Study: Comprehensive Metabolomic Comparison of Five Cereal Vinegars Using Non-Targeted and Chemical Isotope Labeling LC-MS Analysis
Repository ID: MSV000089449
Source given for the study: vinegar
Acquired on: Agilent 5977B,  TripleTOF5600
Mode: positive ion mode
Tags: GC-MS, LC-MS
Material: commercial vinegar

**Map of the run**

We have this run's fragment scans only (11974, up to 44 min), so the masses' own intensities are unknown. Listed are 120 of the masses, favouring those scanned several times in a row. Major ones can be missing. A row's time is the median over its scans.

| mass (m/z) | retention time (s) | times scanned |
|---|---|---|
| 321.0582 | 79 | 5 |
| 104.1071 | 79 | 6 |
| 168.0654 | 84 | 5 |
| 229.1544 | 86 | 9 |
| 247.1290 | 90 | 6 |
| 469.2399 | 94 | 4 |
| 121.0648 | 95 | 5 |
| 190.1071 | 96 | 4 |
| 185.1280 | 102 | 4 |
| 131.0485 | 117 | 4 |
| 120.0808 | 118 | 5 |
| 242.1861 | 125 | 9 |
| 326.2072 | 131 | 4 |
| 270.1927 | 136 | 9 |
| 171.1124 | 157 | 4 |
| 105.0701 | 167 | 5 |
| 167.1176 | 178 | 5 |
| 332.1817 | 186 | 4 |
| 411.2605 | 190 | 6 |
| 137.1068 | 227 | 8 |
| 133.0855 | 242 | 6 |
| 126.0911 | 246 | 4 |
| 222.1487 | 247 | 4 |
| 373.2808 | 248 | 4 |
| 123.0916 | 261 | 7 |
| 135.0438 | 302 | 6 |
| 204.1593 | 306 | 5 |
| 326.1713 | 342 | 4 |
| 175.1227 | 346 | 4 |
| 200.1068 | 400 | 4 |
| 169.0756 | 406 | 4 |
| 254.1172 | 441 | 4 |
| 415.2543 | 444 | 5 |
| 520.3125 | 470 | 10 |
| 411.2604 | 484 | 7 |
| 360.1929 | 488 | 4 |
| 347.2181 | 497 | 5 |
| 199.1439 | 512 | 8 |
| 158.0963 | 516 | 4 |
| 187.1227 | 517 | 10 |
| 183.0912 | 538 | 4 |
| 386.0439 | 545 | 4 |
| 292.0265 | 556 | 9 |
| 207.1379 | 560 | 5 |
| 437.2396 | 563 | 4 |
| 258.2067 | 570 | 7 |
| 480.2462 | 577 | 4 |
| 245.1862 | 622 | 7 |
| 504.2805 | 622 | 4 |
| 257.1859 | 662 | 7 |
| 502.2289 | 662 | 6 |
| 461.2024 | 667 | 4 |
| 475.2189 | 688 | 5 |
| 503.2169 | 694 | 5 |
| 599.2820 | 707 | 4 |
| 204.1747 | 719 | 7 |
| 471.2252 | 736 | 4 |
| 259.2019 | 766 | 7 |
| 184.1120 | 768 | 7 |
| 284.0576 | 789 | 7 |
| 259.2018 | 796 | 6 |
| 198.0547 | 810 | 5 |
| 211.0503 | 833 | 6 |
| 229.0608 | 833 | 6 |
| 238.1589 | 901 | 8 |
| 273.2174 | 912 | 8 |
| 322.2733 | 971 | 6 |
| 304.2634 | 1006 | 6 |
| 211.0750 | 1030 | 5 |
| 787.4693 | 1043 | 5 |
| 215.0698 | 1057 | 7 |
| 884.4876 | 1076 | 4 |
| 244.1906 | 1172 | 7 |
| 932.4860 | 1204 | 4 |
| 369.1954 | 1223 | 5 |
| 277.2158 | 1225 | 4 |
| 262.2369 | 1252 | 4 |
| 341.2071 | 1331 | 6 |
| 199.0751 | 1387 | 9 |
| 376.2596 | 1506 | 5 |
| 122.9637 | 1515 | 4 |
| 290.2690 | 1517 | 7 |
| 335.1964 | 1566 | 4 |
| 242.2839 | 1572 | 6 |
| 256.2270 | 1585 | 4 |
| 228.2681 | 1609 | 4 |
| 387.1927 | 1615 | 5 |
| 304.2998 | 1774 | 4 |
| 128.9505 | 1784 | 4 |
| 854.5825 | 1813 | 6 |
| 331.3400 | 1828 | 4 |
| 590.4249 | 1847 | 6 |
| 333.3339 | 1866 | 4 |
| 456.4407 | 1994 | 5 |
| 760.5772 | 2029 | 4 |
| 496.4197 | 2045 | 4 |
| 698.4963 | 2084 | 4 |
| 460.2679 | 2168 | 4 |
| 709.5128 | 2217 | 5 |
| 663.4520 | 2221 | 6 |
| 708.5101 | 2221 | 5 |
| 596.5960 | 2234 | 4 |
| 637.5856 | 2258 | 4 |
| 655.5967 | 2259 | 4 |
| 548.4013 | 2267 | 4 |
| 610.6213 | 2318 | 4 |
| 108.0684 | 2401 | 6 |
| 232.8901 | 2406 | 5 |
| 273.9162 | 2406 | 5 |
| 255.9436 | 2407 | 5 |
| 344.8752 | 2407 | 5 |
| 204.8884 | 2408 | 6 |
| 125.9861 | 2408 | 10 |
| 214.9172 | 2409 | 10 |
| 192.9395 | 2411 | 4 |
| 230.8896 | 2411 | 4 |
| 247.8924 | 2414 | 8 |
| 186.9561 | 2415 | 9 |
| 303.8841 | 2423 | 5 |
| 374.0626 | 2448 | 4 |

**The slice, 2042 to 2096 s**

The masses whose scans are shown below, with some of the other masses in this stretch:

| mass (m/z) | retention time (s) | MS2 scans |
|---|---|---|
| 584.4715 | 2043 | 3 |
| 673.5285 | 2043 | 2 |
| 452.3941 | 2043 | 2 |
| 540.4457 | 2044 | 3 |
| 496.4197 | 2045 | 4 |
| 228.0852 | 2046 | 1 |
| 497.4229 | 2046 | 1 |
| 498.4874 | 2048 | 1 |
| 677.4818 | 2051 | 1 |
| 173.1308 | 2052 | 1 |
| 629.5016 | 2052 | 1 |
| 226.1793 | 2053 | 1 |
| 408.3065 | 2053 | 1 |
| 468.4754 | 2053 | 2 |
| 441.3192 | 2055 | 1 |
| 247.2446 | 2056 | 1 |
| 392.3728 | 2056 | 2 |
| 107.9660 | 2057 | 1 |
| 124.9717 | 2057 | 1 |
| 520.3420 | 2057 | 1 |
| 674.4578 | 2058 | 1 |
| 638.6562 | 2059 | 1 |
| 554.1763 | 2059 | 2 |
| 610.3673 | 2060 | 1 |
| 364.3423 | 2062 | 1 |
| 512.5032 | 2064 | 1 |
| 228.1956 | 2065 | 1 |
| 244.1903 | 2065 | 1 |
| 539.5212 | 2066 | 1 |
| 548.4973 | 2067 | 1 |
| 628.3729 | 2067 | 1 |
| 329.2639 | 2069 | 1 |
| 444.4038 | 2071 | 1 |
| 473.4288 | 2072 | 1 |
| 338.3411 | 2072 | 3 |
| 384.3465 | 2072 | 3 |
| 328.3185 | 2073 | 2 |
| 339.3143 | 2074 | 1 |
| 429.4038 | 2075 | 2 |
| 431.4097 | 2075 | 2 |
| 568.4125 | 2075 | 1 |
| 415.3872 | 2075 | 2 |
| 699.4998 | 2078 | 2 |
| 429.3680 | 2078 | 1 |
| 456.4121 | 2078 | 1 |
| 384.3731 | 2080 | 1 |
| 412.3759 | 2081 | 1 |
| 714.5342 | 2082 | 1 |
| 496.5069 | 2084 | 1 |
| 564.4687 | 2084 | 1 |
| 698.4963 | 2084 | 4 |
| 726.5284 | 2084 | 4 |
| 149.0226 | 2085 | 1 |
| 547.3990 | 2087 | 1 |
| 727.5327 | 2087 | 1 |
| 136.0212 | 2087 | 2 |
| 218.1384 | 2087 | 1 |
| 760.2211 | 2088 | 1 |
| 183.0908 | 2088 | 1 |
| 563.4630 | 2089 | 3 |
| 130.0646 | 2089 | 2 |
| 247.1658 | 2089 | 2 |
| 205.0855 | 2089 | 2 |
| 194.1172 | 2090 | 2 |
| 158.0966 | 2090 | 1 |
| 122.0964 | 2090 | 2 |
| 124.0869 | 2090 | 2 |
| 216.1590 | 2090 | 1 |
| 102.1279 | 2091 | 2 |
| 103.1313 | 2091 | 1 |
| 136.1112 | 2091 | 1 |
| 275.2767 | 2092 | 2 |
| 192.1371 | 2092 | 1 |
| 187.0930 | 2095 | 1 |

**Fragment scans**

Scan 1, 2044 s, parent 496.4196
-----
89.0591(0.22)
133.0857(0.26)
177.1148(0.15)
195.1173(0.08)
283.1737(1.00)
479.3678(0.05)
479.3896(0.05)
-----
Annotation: Likely formula C26H54O7 ([M+NH4]+, ion C26H58NO7+). Estimated probability 0.98. Likely class: Organooxygen compounds.
Peak assignments: 283.1737 C12H27O7+

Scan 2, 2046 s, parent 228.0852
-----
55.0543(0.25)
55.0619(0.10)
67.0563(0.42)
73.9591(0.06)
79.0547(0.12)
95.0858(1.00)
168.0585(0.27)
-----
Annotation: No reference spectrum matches. Formula: undetermined. By mass alone: 95.0858 C7H11+, 79.0547 C6H7+, 55.0543 C4H7+.

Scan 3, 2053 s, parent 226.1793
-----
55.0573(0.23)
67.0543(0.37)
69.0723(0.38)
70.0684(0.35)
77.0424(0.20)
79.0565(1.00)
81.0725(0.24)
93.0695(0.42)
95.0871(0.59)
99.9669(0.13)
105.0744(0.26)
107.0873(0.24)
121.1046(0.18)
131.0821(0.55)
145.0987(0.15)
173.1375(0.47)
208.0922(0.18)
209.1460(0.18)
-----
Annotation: Best ion formula, uncertain: C13H24NO2+. This spectrum alone may not be enough to confirm it. Some main peaks are unassigned, so the spectrum may be mixed.

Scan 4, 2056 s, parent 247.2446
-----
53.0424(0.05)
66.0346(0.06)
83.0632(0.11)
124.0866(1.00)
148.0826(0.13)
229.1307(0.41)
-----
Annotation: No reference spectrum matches. Formula: undetermined.

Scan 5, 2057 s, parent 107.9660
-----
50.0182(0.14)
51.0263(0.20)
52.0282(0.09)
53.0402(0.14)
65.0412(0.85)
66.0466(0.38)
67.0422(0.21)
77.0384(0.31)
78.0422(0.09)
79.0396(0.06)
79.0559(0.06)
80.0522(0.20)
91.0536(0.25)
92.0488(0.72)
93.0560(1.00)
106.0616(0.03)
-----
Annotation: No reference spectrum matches. Formula: undetermined.

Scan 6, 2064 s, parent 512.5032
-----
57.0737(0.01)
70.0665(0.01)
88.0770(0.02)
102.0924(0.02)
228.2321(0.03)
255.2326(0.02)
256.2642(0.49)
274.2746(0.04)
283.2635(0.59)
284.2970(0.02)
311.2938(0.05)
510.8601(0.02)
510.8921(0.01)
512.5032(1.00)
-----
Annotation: The ion is C32H66NO3+. Estimated probability 0.99.
Peak assignments: 228.2321 C14H30NO+; 256.2642 C16H34NO+; 274.2746 C16H36NO2+; 283.2635 C18H35O2+; 311.2938 C20H39O2+; 512.5032 precursor

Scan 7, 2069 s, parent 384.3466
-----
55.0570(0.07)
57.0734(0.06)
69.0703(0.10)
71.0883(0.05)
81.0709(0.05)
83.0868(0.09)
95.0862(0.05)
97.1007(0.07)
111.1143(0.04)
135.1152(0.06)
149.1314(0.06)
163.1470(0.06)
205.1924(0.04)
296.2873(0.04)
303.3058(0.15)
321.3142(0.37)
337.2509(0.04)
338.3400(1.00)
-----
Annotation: Likely formula C23H45NO3 ([M+H]+, ion C23H46NO3+). Estimated probability 0.95. Likely class: Fatty Acyls.
Peak assignments: 69.0703 C5H9+; 81.0709 C6H9+; 83.0868 C6H11+; 95.0862 C7H11+; 97.1007 C7H13+; 303.3058 C22H39+; 321.3142 C22H41O+ loss of CH5NO2; 338.3400 C22H44NO+ loss of CH2O2

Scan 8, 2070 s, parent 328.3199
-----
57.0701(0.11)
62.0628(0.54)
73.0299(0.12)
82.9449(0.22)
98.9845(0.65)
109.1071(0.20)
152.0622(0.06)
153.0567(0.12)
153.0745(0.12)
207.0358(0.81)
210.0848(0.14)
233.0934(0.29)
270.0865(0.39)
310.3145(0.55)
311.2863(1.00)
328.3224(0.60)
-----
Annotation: Best ion formula, uncertain: C20H42NO2+. Some main peaks are unassigned, so the spectrum may be mixed.

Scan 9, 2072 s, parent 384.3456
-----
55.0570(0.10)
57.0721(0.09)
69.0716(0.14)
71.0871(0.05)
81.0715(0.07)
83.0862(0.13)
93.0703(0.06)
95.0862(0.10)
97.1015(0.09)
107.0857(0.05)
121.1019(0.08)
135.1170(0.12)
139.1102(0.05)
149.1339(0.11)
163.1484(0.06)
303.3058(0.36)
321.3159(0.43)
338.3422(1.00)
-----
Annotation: Likely formula C23H45NO3 ([M+H]+, ion C23H46NO3+). Estimated probability 0.93.
Peak assignments: 83.0862 C6H11+; 93.0703 C7H9+; 95.0862 C7H11+; 97.1015 C7H13+; 107.0857 C8H11+; 121.1019 C9H13+; 135.1170 C10H15+; 163.1484 C12H19+; 303.3058 C22H39+; 321.3159 C22H41O+ loss of CH5NO2; 338.3422 C22H44NO+ loss of CH2O2

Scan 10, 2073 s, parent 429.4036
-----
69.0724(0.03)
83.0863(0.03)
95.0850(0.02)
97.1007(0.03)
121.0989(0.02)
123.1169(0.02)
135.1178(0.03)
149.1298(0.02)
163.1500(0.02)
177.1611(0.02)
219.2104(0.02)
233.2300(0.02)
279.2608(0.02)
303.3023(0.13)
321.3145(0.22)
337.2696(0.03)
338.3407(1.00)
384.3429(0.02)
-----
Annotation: The ion is C25H53N2O3+. Estimated probability 0.97.
Peak assignments: 303.3023 C17H39N2O2+ loss of C8H14O; 321.3145 C22H41O+; 338.3407 C22H44NO+ loss of C3H9NO2

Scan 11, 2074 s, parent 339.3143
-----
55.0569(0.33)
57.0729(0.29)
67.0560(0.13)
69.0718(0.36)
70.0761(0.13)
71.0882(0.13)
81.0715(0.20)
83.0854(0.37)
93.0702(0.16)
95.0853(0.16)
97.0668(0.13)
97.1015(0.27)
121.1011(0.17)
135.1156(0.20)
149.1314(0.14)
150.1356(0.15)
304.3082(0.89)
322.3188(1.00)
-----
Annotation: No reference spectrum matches. Formula: undetermined. By mass alone: 121.1011 C9H13+, 97.1015 C7H13+, 95.0853 C7H11+, 93.0702 C7H9+, 83.0854 C6H11+.

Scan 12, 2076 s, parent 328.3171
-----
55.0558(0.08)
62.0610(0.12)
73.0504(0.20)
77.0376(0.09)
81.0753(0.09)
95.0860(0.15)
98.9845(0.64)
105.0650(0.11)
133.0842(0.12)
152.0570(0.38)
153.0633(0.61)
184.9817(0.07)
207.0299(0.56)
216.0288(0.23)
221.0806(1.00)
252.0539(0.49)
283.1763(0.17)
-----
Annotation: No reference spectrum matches. Formula: undetermined. By mass alone: 105.0650 C3H9N2O2+, 95.0860 C7H11+, 62.0610 C2H8NO+.

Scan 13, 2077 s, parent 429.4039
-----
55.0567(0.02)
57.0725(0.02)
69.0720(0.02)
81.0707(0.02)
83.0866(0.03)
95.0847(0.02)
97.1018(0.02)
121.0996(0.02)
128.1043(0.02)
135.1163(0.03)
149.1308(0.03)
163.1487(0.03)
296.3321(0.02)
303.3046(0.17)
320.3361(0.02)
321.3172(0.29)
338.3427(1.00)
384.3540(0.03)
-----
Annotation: The ion is C25H53N2O3+. Estimated probability 0.97.
Peak assignments: 303.3046 C22H39+; 321.3172 C22H41O+; 338.3427 C22H44NO+ loss of C3H9NO2

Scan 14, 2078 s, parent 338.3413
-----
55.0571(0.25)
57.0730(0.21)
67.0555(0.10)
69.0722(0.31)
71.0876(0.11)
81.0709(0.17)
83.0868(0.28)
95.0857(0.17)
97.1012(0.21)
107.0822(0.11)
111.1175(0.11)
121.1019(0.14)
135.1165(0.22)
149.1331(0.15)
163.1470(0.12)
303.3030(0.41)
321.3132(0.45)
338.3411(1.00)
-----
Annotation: The ion is C22H44NO+.

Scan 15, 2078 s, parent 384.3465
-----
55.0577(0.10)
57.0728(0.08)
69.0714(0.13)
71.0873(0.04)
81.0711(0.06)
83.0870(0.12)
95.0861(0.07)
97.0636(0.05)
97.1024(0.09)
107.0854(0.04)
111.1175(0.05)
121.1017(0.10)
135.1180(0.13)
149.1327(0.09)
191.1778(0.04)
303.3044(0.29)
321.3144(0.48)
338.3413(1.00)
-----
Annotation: Likely formula C23H45NO3 ([M+H]+, ion C23H46NO3+). Estimated probability 0.94. Likely class: Fatty Acyls.
Peak assignments: 81.0711 C6H9+; 95.0861 C7H11+; 97.1024 C7H13+; 107.0854 C8H11+; 111.1175 C8H15+; 121.1017 C9H13+; 135.1180 C10H15+; 149.1327 C11H17+; 303.3044 C22H39+; 321.3144 C22H41O+ loss of CH5NO2; 338.3413 C22H44NO+ loss of CH2O2

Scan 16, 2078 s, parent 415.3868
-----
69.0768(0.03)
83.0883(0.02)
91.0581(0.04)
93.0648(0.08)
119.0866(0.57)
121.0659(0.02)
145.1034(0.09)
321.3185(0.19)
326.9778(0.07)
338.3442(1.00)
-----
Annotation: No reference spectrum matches. Candidate ion formulas, none certain: C24H51N2O3+ 0.21. By mass alone: 119.0866 C9H11+.

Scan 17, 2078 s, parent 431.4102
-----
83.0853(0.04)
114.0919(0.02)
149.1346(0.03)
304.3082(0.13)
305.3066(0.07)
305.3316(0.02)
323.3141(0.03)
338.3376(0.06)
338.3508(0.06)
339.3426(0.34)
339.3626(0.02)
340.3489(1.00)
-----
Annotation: Best ion formula, uncertain: C25H53N2O3+. The selected precursor is its M+2 isotope peak.

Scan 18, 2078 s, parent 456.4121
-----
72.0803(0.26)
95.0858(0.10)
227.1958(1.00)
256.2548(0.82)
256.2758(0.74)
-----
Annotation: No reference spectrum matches. Formula: undetermined. By mass alone: 95.0858 C7H11+, 72.0803 C4H10N+.

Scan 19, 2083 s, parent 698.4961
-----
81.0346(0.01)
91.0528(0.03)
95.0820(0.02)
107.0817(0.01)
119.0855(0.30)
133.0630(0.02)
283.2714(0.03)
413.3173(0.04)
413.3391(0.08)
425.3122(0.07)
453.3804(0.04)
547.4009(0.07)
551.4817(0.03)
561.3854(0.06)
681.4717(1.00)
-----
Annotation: Best ion formula, uncertain: C42H68NO7+. Estimated probability 0.58.
Peak assignments: 119.0855 C9H11+; 547.4009 C33H55O6+ loss of C9H13NO; 681.4717 C42H65O7+ loss of NH3
Possible structures for C42H64O7 [M+NH4]+ (probability): CCCCCCCCCCCCCCCCCC(=O)OCC(O)C1OC(c2ccc(C)c(C)c2)OC2COC(c3ccc(C)c(C)c3)OC21, p=14%; none of these, p=86%

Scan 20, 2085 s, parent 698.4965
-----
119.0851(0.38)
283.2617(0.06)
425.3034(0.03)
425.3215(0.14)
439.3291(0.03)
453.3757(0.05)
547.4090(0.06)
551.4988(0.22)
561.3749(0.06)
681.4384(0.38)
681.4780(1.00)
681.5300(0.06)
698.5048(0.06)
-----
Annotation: Best ion formula, uncertain: C42H68NO7+. Estimated probability 0.58.
Peak assignments: 119.0851 C9H11+; 283.2617 C18H35O2+; 453.3757 C31H49O2+; 681.4780 C42H65O7+ loss of NH3; 698.5048 precursor
Possible structures for C42H64O7 [M+NH4]+ (probability): CCCCCCCCCCCCCCCCCC(=O)OCC(O)C1OC(c2ccc(C)c(C)c2)OC2COC(c3ccc(C)c(C)c3)OC21, p=13%; none of these, p=87%

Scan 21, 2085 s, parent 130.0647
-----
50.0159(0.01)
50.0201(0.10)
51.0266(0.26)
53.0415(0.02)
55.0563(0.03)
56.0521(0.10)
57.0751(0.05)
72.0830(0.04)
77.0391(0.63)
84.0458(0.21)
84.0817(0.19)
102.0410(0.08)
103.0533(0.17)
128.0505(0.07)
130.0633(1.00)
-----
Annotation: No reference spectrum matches. Formula: undetermined. Mass differences fit HCN to 103.0533. By mass alone: 128.0505 C9H6N+, 77.0391 C6H5+.

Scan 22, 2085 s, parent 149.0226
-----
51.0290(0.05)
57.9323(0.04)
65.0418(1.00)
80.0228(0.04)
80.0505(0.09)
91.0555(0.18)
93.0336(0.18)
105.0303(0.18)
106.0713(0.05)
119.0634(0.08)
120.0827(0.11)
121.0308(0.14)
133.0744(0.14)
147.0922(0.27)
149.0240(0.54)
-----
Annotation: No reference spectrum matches. Formula: undetermined.

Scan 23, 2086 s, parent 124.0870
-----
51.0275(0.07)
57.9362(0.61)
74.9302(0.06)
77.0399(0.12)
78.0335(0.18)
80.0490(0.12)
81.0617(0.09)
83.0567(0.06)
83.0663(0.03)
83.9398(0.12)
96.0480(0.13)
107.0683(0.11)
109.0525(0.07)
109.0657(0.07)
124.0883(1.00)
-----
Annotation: Best ion formula, uncertain: C6H10N3+. This scan alone may not settle the call.

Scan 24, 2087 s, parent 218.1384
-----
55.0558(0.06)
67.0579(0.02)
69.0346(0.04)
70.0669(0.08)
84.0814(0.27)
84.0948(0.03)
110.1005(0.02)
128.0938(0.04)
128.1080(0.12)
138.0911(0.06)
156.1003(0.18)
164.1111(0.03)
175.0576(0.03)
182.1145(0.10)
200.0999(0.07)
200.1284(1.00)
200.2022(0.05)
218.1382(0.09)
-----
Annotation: Best ion formula, uncertain: C10H20NO4+. This spectrum alone may not be enough to confirm it. Estimated probability 0.74.
Peak assignments: 69.0346 C4H5O+ loss of C6H15NO3; 84.0814 C5H10N+ loss of C5H10O4; 128.1080 C7H14NO+ loss of C3H6O3; 138.0911 C8H12NO+; 200.1284 C10H18NO3+ loss of H2O; 218.1382 precursor

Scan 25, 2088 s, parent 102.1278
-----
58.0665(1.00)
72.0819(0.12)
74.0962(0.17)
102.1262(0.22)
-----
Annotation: Best ion formula, uncertain: C6H16N+. This spectrum alone may not be enough to confirm it.

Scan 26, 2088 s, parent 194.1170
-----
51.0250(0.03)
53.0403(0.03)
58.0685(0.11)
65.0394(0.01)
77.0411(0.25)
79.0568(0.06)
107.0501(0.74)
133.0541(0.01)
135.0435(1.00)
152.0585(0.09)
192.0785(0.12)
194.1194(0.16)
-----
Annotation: The ion is C11H16NO2+. Estimated probability 1.00.
Peak assignments: 107.0501 C7H7O+ loss of C4H9NO; 135.0435 C8H7O2+ loss of C3H9N; 194.1194 precursor

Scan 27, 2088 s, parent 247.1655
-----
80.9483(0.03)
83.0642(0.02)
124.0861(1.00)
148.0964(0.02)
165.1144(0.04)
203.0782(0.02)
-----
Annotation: The ion is C12H19N6+. Estimated probability 0.92.
Peak assignments: 124.0861 C6H10N3+ loss of C6H9N3; 165.1144 C8H13N4+ loss of C4H6N2

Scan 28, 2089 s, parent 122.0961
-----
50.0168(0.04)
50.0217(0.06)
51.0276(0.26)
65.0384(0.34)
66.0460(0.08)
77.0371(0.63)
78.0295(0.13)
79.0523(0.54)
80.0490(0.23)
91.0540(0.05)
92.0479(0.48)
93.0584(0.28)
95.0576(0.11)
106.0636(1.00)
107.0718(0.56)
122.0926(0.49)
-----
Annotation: Best ion formula, uncertain: C8H12N+. This spectrum alone may not be enough to confirm it.

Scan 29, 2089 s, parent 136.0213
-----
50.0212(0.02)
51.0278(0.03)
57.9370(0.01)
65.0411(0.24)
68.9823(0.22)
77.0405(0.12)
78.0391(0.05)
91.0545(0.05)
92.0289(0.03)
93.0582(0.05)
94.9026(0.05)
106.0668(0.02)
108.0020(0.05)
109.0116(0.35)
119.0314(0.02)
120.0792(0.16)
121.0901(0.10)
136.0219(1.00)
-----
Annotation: The ion is C7H6NS+.

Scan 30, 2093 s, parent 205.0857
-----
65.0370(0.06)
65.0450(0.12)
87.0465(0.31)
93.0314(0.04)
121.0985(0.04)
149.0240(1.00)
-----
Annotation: The ion is C12H13O3+. This scan alone may not settle the call. Estimated probability 0.97.
Peak assignments: 149.0240 C8H5O3+ loss of C4H8
Possible structures for C12H14O4 [M+H-H2O]+ (probability): Monobutyl phthalate, CCCCOC(=O)c1ccccc1C(=O)O, p=24%; none of these, p=76%

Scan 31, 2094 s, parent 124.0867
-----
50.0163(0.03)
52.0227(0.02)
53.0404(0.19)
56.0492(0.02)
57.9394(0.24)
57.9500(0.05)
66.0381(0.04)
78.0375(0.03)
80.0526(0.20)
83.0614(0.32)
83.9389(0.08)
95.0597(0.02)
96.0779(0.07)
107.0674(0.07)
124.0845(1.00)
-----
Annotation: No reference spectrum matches. Formula: undetermined. By mass alone: 83.0614 C4H7N2+, 56.0492 C3H6N+.

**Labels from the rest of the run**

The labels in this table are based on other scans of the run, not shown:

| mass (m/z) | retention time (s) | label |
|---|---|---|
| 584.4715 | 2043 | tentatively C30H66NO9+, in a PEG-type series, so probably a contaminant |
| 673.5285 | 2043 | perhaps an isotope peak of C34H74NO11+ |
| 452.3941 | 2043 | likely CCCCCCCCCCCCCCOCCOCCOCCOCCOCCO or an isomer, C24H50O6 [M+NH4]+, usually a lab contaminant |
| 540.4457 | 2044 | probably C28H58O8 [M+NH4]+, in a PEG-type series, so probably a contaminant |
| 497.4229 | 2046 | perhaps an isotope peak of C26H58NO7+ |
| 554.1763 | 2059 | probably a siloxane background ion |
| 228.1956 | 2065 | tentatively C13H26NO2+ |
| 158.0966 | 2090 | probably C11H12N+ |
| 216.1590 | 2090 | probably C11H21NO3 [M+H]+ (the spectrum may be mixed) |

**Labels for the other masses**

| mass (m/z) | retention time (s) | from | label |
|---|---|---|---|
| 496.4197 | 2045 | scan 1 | probably C26H54O7 [M+NH4]+, in a PEG-type series, so probably a contaminant |
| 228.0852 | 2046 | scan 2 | unknown |
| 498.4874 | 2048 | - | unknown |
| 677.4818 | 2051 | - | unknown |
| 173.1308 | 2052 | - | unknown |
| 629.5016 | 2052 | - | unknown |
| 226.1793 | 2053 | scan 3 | tentatively C13H24NO2+ (the spectrum may be mixed) |
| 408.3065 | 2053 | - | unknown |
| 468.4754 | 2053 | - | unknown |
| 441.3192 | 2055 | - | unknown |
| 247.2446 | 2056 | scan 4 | unknown |
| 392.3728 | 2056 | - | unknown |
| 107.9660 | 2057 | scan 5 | unknown |
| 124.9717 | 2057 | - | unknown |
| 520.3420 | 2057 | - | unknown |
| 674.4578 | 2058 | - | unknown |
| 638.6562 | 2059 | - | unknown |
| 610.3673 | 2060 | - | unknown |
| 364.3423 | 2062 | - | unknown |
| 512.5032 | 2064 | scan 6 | C32H66NO3+ |
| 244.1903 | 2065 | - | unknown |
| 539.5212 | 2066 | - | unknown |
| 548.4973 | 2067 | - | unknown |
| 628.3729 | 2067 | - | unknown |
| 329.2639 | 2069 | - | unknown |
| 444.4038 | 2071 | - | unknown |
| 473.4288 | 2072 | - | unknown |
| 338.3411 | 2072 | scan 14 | probably C22H44NO+ |
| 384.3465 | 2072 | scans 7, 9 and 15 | probably C23H45NO3 [M+H]+ |
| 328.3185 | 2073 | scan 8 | tentatively C20H42NO2+ (the spectrum may be mixed) |
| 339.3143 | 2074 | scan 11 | unknown |
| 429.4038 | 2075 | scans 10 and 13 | C25H53N2O3+ |
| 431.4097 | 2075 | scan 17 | perhaps an isotope peak of C25H53N2O3+ |
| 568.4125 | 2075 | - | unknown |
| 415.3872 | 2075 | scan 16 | unknown |
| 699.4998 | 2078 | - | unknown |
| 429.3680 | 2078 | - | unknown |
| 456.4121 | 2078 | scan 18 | unknown |
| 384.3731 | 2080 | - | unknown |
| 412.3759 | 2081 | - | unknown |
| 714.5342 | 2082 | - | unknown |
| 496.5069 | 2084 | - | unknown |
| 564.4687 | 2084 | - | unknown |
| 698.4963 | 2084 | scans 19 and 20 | tentatively C42H68NO7+ |
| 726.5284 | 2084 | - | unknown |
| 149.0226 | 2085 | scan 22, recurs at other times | unknown (perhaps background, or a peak's tail) |
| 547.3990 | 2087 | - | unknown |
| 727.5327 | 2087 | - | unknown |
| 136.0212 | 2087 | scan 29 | probably C7H6NS+ |
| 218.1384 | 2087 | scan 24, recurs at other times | tentatively C10H20NO4+ (perhaps background, or a peak's tail) |
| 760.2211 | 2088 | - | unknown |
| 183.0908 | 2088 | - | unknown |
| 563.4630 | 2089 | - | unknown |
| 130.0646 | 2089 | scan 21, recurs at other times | unknown (perhaps background, or a peak's tail) |
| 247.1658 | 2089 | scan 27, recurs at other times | C12H19N6+ (perhaps background, or a peak's tail) |
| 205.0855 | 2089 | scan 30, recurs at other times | probably C12H13O3+ (perhaps background, or a peak's tail) |
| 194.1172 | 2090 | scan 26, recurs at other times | C11H16NO2+ (perhaps background, or a peak's tail) |
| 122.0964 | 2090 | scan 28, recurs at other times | tentatively C8H12N+ (perhaps background, or a peak's tail) |
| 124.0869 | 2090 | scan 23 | tentatively C6H10N3+ |
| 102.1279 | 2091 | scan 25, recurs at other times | tentatively C6H16N+ (perhaps background, or a peak's tail) |
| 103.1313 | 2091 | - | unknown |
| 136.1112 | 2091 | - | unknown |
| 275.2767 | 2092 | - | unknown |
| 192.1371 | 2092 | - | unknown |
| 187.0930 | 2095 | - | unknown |